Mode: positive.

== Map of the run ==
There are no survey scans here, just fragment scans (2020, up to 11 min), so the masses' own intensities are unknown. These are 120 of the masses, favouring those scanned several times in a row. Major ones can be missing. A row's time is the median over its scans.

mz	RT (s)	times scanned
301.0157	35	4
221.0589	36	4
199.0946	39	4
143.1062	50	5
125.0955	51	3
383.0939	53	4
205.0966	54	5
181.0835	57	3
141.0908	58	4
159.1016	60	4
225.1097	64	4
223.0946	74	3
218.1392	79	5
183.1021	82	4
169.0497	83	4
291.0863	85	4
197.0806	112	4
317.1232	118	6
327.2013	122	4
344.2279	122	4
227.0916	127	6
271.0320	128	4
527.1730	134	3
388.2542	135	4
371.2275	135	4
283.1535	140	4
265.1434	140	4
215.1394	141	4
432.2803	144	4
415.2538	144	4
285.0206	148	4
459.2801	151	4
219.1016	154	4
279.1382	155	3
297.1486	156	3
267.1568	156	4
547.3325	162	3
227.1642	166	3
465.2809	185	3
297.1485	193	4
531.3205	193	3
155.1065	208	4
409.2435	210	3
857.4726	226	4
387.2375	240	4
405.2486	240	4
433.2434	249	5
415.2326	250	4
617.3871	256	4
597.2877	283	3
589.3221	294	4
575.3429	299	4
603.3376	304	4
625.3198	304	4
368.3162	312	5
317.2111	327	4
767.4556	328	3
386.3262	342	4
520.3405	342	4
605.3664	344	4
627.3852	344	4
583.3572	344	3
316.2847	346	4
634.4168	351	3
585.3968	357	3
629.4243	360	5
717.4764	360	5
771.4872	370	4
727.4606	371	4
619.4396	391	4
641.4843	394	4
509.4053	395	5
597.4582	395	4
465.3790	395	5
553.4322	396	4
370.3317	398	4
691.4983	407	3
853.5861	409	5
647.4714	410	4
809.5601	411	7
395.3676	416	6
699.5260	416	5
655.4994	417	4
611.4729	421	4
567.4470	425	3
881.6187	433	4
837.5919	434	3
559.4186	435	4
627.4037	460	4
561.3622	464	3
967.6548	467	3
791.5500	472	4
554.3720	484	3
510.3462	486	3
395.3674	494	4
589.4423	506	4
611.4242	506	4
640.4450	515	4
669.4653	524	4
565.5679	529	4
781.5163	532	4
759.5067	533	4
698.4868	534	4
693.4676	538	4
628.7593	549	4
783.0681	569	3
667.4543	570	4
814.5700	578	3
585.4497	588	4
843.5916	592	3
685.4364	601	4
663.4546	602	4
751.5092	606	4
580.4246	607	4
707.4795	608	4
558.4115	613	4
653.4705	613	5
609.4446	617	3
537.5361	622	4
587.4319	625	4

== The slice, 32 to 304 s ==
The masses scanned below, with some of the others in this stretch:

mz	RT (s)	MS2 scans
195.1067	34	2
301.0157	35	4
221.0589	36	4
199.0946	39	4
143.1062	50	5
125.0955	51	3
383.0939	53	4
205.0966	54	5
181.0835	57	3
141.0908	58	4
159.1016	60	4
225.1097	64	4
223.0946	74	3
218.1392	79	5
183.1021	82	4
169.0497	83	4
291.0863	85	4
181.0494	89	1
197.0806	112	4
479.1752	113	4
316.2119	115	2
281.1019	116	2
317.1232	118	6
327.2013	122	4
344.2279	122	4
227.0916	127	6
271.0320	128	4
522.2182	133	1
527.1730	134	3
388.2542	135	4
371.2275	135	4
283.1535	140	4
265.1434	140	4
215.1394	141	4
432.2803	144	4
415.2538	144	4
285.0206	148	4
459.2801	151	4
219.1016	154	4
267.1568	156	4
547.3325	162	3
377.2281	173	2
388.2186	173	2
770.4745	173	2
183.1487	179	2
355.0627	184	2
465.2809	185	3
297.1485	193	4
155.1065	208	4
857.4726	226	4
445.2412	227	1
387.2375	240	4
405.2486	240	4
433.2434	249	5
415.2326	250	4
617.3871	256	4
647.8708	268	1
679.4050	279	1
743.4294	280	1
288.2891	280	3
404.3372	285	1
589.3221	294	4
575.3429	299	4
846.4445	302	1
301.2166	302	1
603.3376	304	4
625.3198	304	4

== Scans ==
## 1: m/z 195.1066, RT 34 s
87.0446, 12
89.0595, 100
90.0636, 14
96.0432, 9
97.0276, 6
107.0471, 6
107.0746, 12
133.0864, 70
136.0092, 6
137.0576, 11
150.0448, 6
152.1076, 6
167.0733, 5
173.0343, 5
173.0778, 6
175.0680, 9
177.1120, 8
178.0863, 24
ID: Small ions: 133.0864 C6H13O3+, 89.0595 C4H9O2+. Commonly read as 133.0864 (polyethylene glycol unit), 89.0595 (polyethylene glycol unit), though other structures fit.

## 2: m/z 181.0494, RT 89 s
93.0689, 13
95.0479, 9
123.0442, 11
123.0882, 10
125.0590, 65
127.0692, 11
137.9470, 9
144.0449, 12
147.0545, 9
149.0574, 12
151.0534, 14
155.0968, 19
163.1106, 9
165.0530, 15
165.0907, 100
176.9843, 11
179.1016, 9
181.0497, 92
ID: Ion formula probably C9H9O4+.

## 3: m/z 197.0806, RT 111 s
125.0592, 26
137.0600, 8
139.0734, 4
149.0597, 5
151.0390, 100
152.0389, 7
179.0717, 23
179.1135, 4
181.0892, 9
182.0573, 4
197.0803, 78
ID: Ion C10H13O4+, likely [M+H]+ of C10H12O4; structure open. This scan alone may not settle the call.
Chance of each structure for C10H12O4 [M+H]+:
beta-Hydroxypropiovanillone, COc1cc(C(=O)CCO)ccc1O 0.28
Ethyl vanillate, CCOC(=O)c1ccc(O)c(OC)c1 0.04
2,4'-dihydroxy-3'-methoxypropiophenone, COc1cc(C(=O)C(C)O)ccc1O 0.03
not listed 0.65
Peak assignments:
197.0803: C10H13O4+ precursor
151.0390: C8H7O3+ loss of C2H6O
149.0597: C9H9O2+ loss of CH4O2
137.0600: C8H9O2+ loss of C2H4O2
125.0592: C7H9O2+ loss of C3H4O2

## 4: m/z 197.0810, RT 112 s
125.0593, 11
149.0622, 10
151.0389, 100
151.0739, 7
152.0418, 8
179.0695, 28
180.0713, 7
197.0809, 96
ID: Ion C10H13O4+, likely [M+H]+ of C10H12O4; structure open. This scan alone may not settle the call.
Chance of each structure for C10H12O4 [M+H]+:
beta-Hydroxypropiovanillone, COc1cc(C(=O)CCO)ccc1O 0.31
Ethyl vanillate, CCOC(=O)c1ccc(O)c(OC)c1 0.07
2,4'-dihydroxy-3'-methoxypropiophenone, COc1cc(C(=O)C(C)O)ccc1O 0.03
not listed 0.59
Peak assignments:
197.0809: C10H13O4+ precursor
179.0695: C10H11O3+ loss of H2O
151.0389: C8H7O3+ loss of C2H6O
125.0593: C7H9O2+ loss of C3H4O2

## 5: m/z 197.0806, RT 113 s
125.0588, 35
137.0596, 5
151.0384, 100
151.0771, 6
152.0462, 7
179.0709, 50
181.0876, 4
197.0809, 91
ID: [M+H]+ of C10H12O4; best candidate, uncertain: beta-Hydroxypropiovanillone, COc1cc(C(=O)CCO)ccc1O. Likely class: Organooxygen compounds.
Chance of each structure for C10H12O4 [M+H]+:
beta-Hydroxypropiovanillone, COc1cc(C(=O)CCO)ccc1O 0.56
3-hydroxy-1-(3-hydroxy-4-methoxyphenyl)propan-1-one, COc1ccc(C(=O)CCO)cc1O 0.03
not listed 0.41
Peak assignments:
197.0809: C10H13O4+ precursor
179.0709: C10H11O3+ loss of H2O
151.0384: C8H7O3+ loss of C2H6O
137.0596: C8H9O2+ loss of C2H4O2
125.0588: C7H9O2+ loss of C3H4O2

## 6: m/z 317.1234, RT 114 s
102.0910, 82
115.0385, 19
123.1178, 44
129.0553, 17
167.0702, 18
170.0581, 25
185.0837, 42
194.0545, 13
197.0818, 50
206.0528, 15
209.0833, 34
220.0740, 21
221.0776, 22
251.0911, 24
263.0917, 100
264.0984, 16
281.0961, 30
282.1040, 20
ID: Ion formula probably C14H21O8+.

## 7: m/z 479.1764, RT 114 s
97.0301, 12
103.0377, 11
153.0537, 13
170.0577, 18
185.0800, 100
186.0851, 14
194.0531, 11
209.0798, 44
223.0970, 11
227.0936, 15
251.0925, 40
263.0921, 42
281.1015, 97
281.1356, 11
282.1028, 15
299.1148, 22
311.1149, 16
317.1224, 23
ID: Tentatively Kelampayoside A, COc1cc(OC2OC(COC3OCC(O)(CO)C3O)C(O)C(O)C2O)cc(OC)c1OC or a related isomer (C20H30O13, [M+H]+).
Peak assignments:
317.1224: C14H21O8+ loss of C6H10O5
281.1015: C14H17O6+ loss of C6H14O7
263.0921: C14H15O5+
223.0970: C12H15O4+
209.0798: C11H13O4+
185.0800: C9H13O4+
170.0577: C8H10O4+•
153.0537: C8H9O3+

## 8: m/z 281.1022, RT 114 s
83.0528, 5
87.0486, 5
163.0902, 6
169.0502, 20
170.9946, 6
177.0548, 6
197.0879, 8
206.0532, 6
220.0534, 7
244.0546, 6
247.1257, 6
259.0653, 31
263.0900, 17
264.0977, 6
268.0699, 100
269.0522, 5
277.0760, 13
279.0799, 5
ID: Ion formula C14H17O6+; adduct and structure open. This scan alone may not settle the call. Some main peaks are unassigned, so the spectrum may be mixed.

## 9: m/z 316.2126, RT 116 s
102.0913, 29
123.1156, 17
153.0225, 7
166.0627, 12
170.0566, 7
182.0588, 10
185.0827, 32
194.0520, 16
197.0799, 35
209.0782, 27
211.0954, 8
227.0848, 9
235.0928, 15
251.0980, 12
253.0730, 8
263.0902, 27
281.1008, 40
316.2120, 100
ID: Ion formula probably C16H30NO5+. This scan alone may not settle the call. Some main peaks are unassigned, so the spectrum may be mixed.

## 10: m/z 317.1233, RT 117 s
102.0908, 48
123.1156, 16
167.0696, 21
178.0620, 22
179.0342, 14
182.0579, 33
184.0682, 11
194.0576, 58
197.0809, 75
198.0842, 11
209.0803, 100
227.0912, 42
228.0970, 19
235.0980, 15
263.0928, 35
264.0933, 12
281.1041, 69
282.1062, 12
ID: Ion formula C14H21O8+; adduct and structure open. This scan alone may not settle the call.
Peak assignments:
227.0912: C11H15O5+ loss of C3H6O3
209.0803: C11H13O4+ loss of C3H8O4
197.0809: C10H13O4+ loss of C4H8O4
194.0576: C10H10O4+•
182.0579: C9H10O4+•
178.0620: C10H10O3+•
167.0696: C9H11O3+ loss of C5H10O5

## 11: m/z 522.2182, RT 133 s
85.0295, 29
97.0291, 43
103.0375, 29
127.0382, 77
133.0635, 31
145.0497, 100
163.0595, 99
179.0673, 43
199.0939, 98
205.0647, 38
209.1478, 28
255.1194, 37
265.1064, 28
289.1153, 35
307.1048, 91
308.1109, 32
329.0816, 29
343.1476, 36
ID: Ion formula probably C22H36NO13+. This ion alone may not settle the call.

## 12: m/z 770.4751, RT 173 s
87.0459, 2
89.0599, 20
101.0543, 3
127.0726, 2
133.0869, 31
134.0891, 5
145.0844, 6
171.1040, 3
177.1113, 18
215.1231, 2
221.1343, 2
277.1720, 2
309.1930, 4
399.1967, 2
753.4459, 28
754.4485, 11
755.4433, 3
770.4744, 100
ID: Neutral losses: NH3 to 753.4459. Small ions: 89.0599 C4H9O2+. Commonly read as 89.0599 (polyethylene glycol unit), though other structures fit.

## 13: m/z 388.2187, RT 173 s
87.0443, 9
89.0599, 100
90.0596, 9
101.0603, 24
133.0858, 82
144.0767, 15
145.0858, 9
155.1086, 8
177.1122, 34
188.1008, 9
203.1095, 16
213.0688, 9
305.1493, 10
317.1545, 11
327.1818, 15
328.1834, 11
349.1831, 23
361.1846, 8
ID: Small ions: 145.0858 C7H13O3+, 144.0767 C5H10N3O2+, 133.0858 C6H13O3+, 101.0603 C5H9O2+, 89.0599 C4H9O2+, 87.0443 C4H7O2+. Commonly read as 133.0858 (polyethylene glycol unit), 89.0599 (polyethylene glycol unit), though other structures fit.

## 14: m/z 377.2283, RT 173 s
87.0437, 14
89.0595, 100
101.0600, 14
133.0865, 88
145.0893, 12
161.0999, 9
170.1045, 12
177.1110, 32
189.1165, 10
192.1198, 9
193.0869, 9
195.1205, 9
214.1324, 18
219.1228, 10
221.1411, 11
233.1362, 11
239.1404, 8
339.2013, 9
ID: Small ions: 133.0865 C6H13O3+, 101.0600 C5H9O2+, 89.0595 C4H9O2+, 87.0437 C4H7O2+. Commonly read as 133.0865 (polyethylene glycol unit), 89.0595 (polyethylene glycol unit), though other structures fit.

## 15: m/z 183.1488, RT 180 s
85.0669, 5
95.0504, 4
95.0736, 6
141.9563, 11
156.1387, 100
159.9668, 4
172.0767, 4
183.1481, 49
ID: Ion C10H19N2O+, likely [M+H]+ of C10H18N2O; structure open.
Chance of each structure for C10H18N2O [M+H]+:
2-methyl-2-(oxolan-2-ylmethylamino)butanenitrile, CCC(C)(C#N)NCC1CCCO1 0.04
2-(oxolan-2-ylmethylamino)pentanenitrile, CCCC(C#N)NCC1CCCO1 0.03
CN(CC1CCCO1)C(C)(C)C#N 0.03
not listed 0.90
Peak assignments:
183.1481: C10H19N2O+ precursor
156.1387: C9H18NO+ loss of HCN

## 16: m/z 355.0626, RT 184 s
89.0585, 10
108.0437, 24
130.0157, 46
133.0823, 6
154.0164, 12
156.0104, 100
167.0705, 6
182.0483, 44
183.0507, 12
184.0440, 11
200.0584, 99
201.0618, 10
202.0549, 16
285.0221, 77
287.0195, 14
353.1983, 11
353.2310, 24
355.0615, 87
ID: Ion C14H16ClN4O3S+, likely [M+H]+ of C14H15ClN4O3S; structure open.
Peak assignments:
355.0615: C14H16ClN4O3S+ precursor
285.0221: C12H12ClNO3S+•
200.0584: C8H11ClN3O+ loss of C6H5NO2S
182.0483: C8H9ClN3+ loss of C6H7NO3S
167.0705: C9H11O3+ loss of C5H5ClN4S
156.0104: C6H6NO2S+ loss of C8H10ClN3O
154.0164: C6H5ClN3+
130.0157: C4H5ClN3+
108.0437: C6H6NO+

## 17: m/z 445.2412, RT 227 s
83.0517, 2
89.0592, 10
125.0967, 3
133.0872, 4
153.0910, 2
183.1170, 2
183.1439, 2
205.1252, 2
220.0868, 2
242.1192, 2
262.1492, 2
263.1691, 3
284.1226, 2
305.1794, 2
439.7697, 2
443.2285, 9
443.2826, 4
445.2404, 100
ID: Small ions: 125.0967 C8H13O+, 89.0592 C4H9O2+. Commonly read as 89.0592 (polyethylene glycol unit), though other structures fit.

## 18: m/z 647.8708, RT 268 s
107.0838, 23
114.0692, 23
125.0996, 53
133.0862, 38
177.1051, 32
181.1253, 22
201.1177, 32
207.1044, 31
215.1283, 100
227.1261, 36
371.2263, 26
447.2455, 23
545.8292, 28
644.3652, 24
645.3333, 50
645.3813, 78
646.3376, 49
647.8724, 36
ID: Small ions: 133.0862 C6H13O3+. Commonly read as 133.0862 (polyethylene glycol unit), though other structures fit.

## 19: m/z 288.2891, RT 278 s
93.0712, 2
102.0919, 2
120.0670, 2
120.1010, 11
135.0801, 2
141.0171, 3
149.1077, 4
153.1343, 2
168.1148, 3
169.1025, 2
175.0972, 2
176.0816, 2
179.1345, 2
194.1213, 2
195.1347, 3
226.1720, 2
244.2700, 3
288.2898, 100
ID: Ion formula probably C17H38NO2+.

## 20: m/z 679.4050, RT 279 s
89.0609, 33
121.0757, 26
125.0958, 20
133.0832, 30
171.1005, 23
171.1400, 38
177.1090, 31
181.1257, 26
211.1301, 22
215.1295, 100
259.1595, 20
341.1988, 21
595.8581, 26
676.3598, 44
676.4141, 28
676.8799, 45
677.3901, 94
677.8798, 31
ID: Small ions: 125.0958 C8H13O+, 121.0757 C7H9N2+.

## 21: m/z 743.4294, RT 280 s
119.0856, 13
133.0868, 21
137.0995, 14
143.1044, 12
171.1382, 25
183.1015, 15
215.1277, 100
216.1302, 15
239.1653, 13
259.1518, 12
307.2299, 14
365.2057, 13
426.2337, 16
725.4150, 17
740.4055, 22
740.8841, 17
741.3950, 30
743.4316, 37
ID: Small ions: 171.1382 C10H19O2+, 119.0856 C9H11+.

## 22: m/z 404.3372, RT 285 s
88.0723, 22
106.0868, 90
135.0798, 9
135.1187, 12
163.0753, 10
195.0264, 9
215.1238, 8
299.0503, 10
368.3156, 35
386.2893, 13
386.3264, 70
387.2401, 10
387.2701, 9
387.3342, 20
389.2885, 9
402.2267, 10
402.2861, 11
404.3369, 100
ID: Ion formula C22H46NO5+; adduct and structure open.
Peak assignments:
404.3369: C22H46NO5+ precursor
386.3264: C22H44NO4+ loss of H2O
368.3156: C22H42NO3+ loss of 2 H2O
163.0753: C10H11O2+
135.0798: C9H11O+
106.0868: C4H12NO2+

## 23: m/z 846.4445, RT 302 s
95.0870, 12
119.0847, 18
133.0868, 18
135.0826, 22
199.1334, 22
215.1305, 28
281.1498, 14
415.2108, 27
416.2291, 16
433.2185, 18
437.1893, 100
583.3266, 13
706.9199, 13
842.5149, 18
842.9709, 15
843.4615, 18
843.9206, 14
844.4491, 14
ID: Tentatively Austinoneol, C=C1C2(C)CC3=C(C)C4(C=CC(=O)OC4(C)C)CCC3(C)C1(C(=O)OC)C(=O)C2O or a related isomer (C24H30O6, [2M+NH4]+). This ion alone may not settle the call.
Peak assignments:
583.3266: C34H47O8+
437.1893: C33H25O+
416.2291: C20H34NO8+
415.2108: C24H31O6+
215.1305: C14H17NO+•
199.1334: C11H19O3+
119.0847: C9H11+

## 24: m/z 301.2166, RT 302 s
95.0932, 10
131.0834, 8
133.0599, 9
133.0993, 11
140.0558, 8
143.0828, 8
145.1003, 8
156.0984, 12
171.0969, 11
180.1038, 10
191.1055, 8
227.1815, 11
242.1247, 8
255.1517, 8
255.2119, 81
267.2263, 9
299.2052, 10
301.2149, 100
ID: Ion formula C20H29O2+; adduct and structure open. This scan alone may not settle the call.

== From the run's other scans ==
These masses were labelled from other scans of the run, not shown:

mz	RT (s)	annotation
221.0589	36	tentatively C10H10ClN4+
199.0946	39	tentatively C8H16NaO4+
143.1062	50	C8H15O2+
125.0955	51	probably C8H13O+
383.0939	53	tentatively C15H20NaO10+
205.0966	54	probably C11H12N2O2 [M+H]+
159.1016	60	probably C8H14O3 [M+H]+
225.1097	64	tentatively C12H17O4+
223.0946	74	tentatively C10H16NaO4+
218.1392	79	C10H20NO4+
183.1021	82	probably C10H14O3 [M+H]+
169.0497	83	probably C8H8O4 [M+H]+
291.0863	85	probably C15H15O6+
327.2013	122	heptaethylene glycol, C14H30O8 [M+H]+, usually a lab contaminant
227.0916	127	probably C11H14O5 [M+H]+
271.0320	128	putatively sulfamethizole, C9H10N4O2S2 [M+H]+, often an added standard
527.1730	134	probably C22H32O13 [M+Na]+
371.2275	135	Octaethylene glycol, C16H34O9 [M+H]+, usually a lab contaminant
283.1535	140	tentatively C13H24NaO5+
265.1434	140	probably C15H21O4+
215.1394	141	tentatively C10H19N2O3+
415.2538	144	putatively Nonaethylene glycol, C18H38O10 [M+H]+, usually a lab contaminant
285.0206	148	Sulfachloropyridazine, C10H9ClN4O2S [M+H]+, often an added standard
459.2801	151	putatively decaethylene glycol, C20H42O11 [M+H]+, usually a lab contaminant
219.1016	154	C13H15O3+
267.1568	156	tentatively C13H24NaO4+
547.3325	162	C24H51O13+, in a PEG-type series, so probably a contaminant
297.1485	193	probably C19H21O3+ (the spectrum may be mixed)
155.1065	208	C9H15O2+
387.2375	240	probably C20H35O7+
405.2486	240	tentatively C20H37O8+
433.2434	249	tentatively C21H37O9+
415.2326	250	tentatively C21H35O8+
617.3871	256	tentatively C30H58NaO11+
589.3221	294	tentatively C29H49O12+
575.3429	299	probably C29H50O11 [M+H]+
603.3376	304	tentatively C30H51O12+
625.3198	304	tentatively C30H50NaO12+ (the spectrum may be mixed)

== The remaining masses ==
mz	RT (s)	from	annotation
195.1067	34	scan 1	no label
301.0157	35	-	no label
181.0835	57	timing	probably [M+Na]+ of the molecule that gives 159.1016 (C8H14O3)
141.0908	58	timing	probably [M+H-H2O]+ of the molecule that gives 159.1016 (C8H14O3)
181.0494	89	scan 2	tentatively C9H9O4+
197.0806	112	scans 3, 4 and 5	tentatively beta-Hydroxypropiovanillone, C10H12O4 [M+H]+
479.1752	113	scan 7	tentatively Kelampayoside A or an isomer, C20H30O13 [M+H]+
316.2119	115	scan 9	tentatively C16H30NO5+ (the spectrum may be mixed)
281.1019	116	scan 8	probably C14H17O6+ (the spectrum may be mixed)
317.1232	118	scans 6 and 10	tentatively C14H21O8+
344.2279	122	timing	probably [M+NH4]+ of the molecule that gives 327.2013 (heptaethylene glycol), usually a lab contaminant
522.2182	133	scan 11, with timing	probably [M+NH4]+ of the molecule that gives 527.1730 (C22H32O13)
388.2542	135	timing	probably [M+NH4]+ of the molecule that gives 371.2275 (Octaethylene glycol), usually a lab contaminant
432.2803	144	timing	probably [M+NH4]+ of the molecule that gives 415.2538 (putatively Nonaethylene glycol), usually a lab contaminant
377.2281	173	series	probably a PEG-type polymer or detergent, in a series 44.026 Da apart in neutral mass
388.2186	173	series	probably a PEG-type polymer or detergent, in a series 44.026 Da apart in neutral mass
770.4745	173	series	probably a PEG-type polymer or detergent, in a series 44.026 Da apart in neutral mass
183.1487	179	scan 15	probably C10H18N2O [M+H]+
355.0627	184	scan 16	probably C14H15ClN4O3S [M+H]+
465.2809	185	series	probably a PEG-type polymer or detergent, in a series 44.026 Da apart in neutral mass
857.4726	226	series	probably a PEG-type polymer or detergent, in a series 44.026 Da apart in neutral mass
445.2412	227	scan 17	no label
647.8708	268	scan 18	no label
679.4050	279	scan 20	no label
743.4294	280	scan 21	no label
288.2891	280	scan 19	tentatively C17H38NO2+
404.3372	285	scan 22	C22H46NO5+
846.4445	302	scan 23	tentatively Austinoneol or an isomer, C24H30O6 [2M+NH4]+
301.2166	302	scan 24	probably C20H29O2+

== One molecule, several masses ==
- At 60 s, 3 masses probably come from one molecule, C8H14O3: 159.1016 [M+H]+, 181.0835 [M+Na]+ and 141.0908 [M+H-H2O]+.
- At 122 s, 2 masses probably come from one molecule, heptaethylene glycol (C14H30O8), usually a lab contaminant: 327.2013 [M+H]+ and 344.2279 [M+NH4]+.
- At 134 s, 2 masses probably come from one molecule, C22H32O13: 527.1730 [M+Na]+ and 522.2182 [M+NH4]+.
- At 135 s, 2 masses probably come from one molecule, Octaethylene glycol (C16H34O9), usually a lab contaminant: 371.2275 [M+H]+ and 388.2542 [M+NH4]+.
- At 144 s, 2 masses probably come from one molecule, putatively Nonaethylene glycol (C18H38O10), usually a lab contaminant: 415.2538 [M+H]+ and 432.2803 [M+NH4]+.